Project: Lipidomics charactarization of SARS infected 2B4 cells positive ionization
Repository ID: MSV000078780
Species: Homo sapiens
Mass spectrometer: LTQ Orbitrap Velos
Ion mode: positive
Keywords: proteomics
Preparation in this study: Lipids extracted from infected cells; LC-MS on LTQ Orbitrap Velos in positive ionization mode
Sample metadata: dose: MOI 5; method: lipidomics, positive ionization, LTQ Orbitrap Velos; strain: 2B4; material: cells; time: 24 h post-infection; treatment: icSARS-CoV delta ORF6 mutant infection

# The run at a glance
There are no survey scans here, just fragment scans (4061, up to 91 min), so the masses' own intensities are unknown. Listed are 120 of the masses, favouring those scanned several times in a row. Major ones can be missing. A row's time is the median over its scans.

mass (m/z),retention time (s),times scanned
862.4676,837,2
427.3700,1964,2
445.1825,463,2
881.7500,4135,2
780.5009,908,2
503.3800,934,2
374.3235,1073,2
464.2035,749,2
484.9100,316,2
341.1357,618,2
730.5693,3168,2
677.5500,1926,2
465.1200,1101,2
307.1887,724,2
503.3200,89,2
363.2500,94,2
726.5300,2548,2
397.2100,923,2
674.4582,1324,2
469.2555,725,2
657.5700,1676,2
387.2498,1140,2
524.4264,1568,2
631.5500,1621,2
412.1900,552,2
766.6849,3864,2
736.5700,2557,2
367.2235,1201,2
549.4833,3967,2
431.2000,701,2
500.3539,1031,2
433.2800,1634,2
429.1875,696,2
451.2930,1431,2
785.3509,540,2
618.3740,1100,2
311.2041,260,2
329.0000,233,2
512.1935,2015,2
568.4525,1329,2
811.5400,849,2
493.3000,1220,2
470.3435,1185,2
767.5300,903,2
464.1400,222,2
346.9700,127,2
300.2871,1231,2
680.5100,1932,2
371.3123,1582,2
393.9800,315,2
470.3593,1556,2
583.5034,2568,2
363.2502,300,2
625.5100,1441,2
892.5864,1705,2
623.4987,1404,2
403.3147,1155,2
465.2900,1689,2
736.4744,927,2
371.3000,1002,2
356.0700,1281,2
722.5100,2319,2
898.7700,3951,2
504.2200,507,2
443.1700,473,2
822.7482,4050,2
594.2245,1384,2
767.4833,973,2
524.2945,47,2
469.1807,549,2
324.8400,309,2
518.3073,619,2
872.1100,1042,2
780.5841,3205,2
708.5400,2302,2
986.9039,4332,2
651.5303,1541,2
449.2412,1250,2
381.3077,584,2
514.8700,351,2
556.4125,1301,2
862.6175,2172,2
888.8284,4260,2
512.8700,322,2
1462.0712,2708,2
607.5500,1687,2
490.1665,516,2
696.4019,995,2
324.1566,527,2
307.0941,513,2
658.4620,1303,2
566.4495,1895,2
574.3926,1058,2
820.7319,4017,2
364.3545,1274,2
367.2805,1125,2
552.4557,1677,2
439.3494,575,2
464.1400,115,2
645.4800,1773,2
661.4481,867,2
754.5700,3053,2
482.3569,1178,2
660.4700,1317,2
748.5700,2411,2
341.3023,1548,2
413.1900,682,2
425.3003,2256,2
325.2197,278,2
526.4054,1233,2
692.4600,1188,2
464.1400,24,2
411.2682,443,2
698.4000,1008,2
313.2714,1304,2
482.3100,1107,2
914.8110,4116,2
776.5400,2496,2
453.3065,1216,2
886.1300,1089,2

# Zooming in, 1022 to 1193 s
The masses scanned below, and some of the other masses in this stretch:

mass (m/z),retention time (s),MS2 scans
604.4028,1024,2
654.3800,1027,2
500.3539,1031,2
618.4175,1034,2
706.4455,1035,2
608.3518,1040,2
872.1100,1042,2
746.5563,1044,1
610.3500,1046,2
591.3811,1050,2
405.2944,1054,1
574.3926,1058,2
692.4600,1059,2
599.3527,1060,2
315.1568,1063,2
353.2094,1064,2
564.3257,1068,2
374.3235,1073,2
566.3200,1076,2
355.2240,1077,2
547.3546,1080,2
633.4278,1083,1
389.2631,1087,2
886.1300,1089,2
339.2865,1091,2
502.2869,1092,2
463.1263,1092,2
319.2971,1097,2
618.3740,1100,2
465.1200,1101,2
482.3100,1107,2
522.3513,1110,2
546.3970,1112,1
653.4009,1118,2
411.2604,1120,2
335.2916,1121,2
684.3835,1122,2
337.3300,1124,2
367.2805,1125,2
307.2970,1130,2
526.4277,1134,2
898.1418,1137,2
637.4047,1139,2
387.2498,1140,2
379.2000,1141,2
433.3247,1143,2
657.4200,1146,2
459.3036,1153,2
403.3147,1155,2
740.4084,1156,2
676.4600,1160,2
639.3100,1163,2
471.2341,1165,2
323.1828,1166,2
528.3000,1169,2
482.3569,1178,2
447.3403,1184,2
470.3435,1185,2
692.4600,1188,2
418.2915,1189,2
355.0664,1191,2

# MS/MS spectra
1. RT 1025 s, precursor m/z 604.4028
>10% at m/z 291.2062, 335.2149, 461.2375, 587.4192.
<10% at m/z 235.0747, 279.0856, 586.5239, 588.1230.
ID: Ion formula probably C31H58NO10+. This scan alone may not settle the call. Much of the strong signal is not assigned to this ion.

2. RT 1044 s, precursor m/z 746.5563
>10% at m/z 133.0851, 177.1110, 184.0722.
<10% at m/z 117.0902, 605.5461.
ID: Small ions: 133.0851 C6H13O3+, 117.0902 C6H13O2+. Formula candidates: C41H82NO6P2+, score 0.40.

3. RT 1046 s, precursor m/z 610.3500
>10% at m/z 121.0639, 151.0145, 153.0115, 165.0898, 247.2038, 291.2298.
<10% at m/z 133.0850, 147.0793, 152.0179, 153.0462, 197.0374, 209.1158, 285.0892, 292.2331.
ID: Small ions: 133.0850 C6H13O3+, 121.0639 C8H9O+.

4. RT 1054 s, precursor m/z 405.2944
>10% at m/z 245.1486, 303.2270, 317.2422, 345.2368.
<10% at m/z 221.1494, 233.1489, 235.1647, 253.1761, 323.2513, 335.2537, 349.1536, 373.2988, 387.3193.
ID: Ion formula probably C23H42NaO4+. This ion alone may not settle the call.
Annotated peaks: 345.2368 C20H34NaO3+ (loss of C3H8O) | 335.2537 C19H36NaO3+ (loss of C4H6O) | 317.2422 C19H34NaO2+ (loss of C4H8O2) | 303.2270 C18H32NaO2+ (loss of C5H10O2) | 245.1486 C14H22NaO2+ (loss of C9H20O2) | 235.1647 C13H24NaO2+ (loss of C10H18O2) | 221.1494 C12H22NaO2+ (loss of C11H20O2)

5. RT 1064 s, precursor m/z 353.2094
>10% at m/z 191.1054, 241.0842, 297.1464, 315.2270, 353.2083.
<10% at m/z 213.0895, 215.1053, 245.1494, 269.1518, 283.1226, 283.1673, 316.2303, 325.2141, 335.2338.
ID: Mass differences fit CO to 325.2141, C4H8 to 297.1464.

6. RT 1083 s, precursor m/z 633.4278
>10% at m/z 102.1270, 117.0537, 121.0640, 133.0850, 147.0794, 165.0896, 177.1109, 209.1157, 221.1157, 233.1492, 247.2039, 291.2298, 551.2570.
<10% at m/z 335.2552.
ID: Ion formula probably C32H61N2O10+.
Annotated peaks: 335.2552 C21H35O3+ | 291.2298 C19H31O2+ | 247.2039 C17H27O+ | 221.1157 C13H17O3+ | 209.1157 C12H17O3+ | 177.1109 C8H17O4+ | 165.0896 C10H13O2+ | 147.0794 C10H11O+ | 133.0850 C6H13O3+ | 121.0640 C8H9O+ | 117.0537 C5H9O3+ | 102.1270 C6H16N+
Structure candidates for C32H57NO10 [M+NH4]+, most likely first: CCCCCCCCCc1ccc(OCCOCCOCCOCCOCCOCCOCCOCCOC(N)=O)cc1 (in silico) (18%) | not listed (82%)

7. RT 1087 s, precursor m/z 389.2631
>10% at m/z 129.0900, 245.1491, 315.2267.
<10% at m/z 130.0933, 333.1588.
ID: Small ions: 129.0900 C7H13O2+. Formula candidates: C22H38NaO4+, score 0.18.

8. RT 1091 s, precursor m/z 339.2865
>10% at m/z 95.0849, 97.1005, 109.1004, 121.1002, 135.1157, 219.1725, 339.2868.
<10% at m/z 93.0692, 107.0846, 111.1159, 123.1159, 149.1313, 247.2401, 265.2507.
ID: The ion is C21H39O3+.
Annotated peaks: 339.2868 C21H39O3+ (precursor) | 265.2507 C18H33O+ (loss of C3H6O2) | 247.2401 C18H31+ (loss of C3H8O3) | 149.1313 C11H17+ (loss of C10H22O3) | 135.1157 C10H15+ | 123.1159 C9H15+ | 121.1002 C9H13+ | 111.1159 C8H15+ | 109.1004 C8H13+ | 107.0846 C8H11+ | 97.1005 C7H13+ | 95.0849 C7H11+ | 93.0692 C7H9+

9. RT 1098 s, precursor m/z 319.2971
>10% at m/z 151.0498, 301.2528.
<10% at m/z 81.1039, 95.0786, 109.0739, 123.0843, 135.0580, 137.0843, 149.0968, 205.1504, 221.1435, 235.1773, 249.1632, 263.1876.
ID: The ion is C22H39O+. This scan alone may not settle the call. Much of the strong signal is not assigned to this ion.

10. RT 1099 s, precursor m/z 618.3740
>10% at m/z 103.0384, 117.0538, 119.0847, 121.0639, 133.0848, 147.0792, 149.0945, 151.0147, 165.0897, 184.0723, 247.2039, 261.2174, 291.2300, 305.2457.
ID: Small ions: 133.0848 C6H13O3+, 121.0639 C8H9O+, 119.0847 C9H11+, 117.0538 C5H9O3+, 103.0384 C4H7O3+.

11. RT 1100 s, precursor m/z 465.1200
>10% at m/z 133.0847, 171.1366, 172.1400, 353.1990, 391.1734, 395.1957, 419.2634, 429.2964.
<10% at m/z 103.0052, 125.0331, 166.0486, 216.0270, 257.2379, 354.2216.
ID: Small ions: 171.1366 C10H19O2+, 133.0847 C6H13O3+, 125.0331 C5H5N2O2+.

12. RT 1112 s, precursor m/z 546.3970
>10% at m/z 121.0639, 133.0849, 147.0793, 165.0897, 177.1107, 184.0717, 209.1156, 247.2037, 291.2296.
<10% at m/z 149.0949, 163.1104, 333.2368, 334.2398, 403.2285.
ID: Tentatively CCCCCCCCCc1ccc(OCCOCCOCCOCCOCCOCCOCCO)cc1 or a related isomer (C29H52O8, [M+NH4]+).
Annotated peaks: 403.2285 C20H35O8+ (loss of C9H21N) | 291.2296 C19H31O2+ | 247.2037 C17H27O+ | 209.1156 C12H17O3+ | 165.0897 C10H13O2+ | 163.1104 C11H15O+ | 149.0949 C10H13O+ | 147.0793 C10H11O+ | 121.0639 C8H9O+
Structure candidates for C29H52O8 [M+NH4]+, most likely first: CCCCCCCCCc1ccc(OCCOCCOCCOCCOCCOCCOCCO)cc1 (11%) | CCCCCCC(C)(C)c1ccc(OCCOCCOCCOCCOCCOCCOCCO)cc1 (11%) | not listed (78%)

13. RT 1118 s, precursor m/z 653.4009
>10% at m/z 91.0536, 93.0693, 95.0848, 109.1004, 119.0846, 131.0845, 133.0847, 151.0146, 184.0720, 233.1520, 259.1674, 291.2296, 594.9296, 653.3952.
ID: Small ions: 133.0847 C6H13O3+, 131.0845 C10H11+, 119.0846 C9H11+, 109.1004 C8H13+, 95.0848 C7H11+, 93.0693 C7H9+, 91.0536 C7H7+.

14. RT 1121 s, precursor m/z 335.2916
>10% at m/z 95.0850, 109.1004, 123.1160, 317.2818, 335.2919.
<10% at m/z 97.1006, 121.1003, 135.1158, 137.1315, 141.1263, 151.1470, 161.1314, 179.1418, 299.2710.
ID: Ion C22H39O2+, likely [M+H]+ of C22H38O2; structure open. Likely class: Fatty Acyls.
Annotated peaks: 335.2919 C22H39O2+ (precursor) | 317.2818 C22H37O+ (loss of H2O) | 299.2710 C22H35+ (loss of 2 H2O) | 179.1418 C12H19O+ (loss of C10H20O) | 161.1314 C12H17+ (loss of C10H22O2) | 151.1470 C11H19+ (loss of C11H20O2) | 141.1263 C9H17O+ (loss of C13H22O) | 137.1315 C10H17+ (loss of C12H22O2) | 135.1158 C10H15+ | 123.1160 C9H15+ | 121.1003 C9H13+ | 109.1004 C8H13+ | 97.1006 C7H13+ | 95.0850 C7H11+

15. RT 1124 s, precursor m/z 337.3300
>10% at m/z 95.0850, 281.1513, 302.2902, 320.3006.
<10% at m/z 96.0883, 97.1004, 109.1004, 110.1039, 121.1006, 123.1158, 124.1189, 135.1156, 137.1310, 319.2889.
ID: Small ions: 123.1158 C9H15+, 109.1004 C8H13+, 95.0850 C7H11+.

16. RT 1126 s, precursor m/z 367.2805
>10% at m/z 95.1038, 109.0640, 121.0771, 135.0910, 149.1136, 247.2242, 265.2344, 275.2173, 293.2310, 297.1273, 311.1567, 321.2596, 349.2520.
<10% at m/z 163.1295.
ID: The ion is C22H39O4+. This scan alone may not settle the call. Much of the strong signal is not assigned to this ion.

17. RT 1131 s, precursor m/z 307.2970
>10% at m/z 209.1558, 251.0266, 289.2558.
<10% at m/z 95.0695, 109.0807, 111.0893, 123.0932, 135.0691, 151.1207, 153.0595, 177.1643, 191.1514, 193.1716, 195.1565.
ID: The ion is C21H39O+. This scan alone may not settle the call. Much of the strong signal is not assigned to this ion.

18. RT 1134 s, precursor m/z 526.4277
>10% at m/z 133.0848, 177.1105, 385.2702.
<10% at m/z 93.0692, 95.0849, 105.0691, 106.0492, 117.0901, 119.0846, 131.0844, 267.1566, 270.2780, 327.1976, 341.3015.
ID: Ion C27H60NO8+, likely [M+NH4]+ of C27H56O8; structure open. Likely class: Organooxygen compounds. This scan alone may not settle the call.
Annotated peaks: 270.2780 C17H36NO+ | 267.1566 C15H23O4+ | 131.0844 C10H11+ | 119.0846 C9H11+ | 117.0901 C6H13O2+ | 105.0691 C8H9+ | 95.0849 C7H11+ | 93.0692 C7H9+
Structure candidates for C27H56O8 [M+NH4]+, most likely first: CCCCCCCCCCCCCOCCOCCOCCOCCOCCOCCOCCO (19%) | CC(C)CCCCCCCCCCOCCOCCOCCOCCOCCOCCOCCO (12%) | not listed (69%)

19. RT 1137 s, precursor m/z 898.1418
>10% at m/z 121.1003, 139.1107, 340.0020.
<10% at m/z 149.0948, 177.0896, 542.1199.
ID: Small ions: 139.1107 C9H15O+, 121.1003 C9H13+.

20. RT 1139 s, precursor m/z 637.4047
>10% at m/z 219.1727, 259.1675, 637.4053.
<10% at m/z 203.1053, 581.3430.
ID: Formula candidates: C39H57O7+, score 0.86. Top candidate: [M+H]+ of C39H56O7. Assuming C39H57O7+: assigned product ions: 259.1675 C17H23O2+, 219.1727 C15H23O+.

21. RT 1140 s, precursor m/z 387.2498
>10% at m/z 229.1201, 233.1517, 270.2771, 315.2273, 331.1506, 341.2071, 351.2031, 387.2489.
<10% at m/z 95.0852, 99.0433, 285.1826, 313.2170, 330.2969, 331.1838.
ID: Ion C24H35O4+, likely [M+H]+ of C24H34O4; structure open.

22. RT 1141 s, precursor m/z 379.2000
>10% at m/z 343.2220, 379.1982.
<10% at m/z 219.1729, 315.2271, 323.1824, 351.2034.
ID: Ion formula probably C20H33ClNaO3+.
Annotated peaks: 379.1982 C20H33ClNaO3+ (precursor) | 351.2034 C19H33ClNaO2+ (loss of CO) | 343.2220 C20H32NaO3+ (loss of HCl) | 315.2271 C19H32NaO2+ (loss of CHClO) | 219.1729 C15H23O+ (loss of C5H10ClNaO2)

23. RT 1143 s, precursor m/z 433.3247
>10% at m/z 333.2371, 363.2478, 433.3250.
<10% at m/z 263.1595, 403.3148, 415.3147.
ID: Mass differences fit H2O to 415.3147, CH2O to 403.3148. Formula candidates: C22H45N2O6+, score 0.33; C25H46NaO4+, score 0.29.

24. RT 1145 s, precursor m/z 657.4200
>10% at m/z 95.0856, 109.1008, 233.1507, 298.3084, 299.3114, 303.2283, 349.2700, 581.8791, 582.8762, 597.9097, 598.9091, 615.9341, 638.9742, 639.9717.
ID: Small ions: 109.1008 C8H13+.

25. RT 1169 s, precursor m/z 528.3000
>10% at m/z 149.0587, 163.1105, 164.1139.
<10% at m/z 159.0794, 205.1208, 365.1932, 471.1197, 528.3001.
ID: Ion formula probably C31H43O7+. The selected precursor is its M+1 isotope peak.

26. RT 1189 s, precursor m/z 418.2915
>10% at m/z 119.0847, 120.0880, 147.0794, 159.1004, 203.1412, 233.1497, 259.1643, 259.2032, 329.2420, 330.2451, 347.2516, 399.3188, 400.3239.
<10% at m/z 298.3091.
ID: Ion formula probably C25H40NO4+. This scan alone may not settle the call.

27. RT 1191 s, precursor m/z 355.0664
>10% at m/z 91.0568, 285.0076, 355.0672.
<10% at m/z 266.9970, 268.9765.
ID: Likely siloxane background ion.

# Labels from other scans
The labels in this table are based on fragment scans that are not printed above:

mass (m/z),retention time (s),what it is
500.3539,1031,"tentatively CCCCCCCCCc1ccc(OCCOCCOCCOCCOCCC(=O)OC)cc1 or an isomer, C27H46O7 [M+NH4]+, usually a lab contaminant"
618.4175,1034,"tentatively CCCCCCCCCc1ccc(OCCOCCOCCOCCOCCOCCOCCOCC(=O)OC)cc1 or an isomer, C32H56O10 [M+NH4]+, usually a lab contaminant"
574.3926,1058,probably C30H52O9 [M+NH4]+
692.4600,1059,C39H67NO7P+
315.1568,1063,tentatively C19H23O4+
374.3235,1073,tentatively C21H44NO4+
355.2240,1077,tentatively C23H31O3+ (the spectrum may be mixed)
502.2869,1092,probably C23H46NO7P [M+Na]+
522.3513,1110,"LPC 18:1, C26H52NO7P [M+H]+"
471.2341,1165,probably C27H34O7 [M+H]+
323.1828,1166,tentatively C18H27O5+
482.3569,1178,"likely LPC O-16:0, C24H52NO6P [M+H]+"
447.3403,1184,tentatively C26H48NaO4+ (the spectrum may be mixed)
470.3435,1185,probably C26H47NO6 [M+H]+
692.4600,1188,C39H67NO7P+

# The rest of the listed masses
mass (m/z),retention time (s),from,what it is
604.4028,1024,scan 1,tentatively C31H58NO10+ (the spectrum may be mixed)
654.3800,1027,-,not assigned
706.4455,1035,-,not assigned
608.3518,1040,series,"likely a PEG-type polymer or detergent, one of a series 44.026 Da apart in neutral mass"
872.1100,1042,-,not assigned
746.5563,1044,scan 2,not assigned
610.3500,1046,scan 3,not assigned
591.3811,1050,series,"likely a PEG-type polymer or detergent, one of a series 44.026 Da apart in neutral mass"
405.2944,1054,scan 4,tentatively C23H42NaO4+
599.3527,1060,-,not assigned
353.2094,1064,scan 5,not assigned
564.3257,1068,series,"likely a PEG-type polymer or detergent, one of a series 44.026 Da apart in neutral mass"
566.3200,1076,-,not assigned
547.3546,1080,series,"likely a PEG-type polymer or detergent, one of a series 44.026 Da apart in neutral mass"
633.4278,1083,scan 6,tentatively C32H61N2O10+
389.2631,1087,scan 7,not assigned
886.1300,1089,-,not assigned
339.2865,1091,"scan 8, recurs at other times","C21H39O3+ (perhaps background, or a peak's tail)"
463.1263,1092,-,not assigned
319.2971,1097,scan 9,probably C22H39O+ (the spectrum may be mixed)
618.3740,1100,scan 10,not assigned
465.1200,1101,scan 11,not assigned
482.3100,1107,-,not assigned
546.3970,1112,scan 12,"tentatively CCCCCCCCCc1ccc(OCCOCCOCCOCCOCCOCCOCCO)cc1 or an isomer, C29H52O8 [M+NH4]+, usually a lab contaminant"
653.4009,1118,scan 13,not assigned
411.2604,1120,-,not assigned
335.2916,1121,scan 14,probably C22H38O2 [M+H]+
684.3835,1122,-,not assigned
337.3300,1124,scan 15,not assigned
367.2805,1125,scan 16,probably C22H39O4+ (the spectrum may be mixed)
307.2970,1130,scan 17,probably C21H39O+ (the spectrum may be mixed)
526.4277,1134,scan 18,probably C27H56O8 [M+NH4]+
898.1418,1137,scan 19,not assigned
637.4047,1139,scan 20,not assigned
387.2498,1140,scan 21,probably C24H34O4 [M+H]+
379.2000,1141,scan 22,tentatively C20H33ClNaO3+
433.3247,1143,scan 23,not assigned
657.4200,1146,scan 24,not assigned
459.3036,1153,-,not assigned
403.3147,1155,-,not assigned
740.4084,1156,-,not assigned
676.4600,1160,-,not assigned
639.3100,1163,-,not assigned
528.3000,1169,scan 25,perhaps an isotope peak of C31H43O7+
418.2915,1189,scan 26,tentatively C25H40NO4+
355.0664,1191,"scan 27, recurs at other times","probably a siloxane background ion (perhaps background, or a peak's tail)"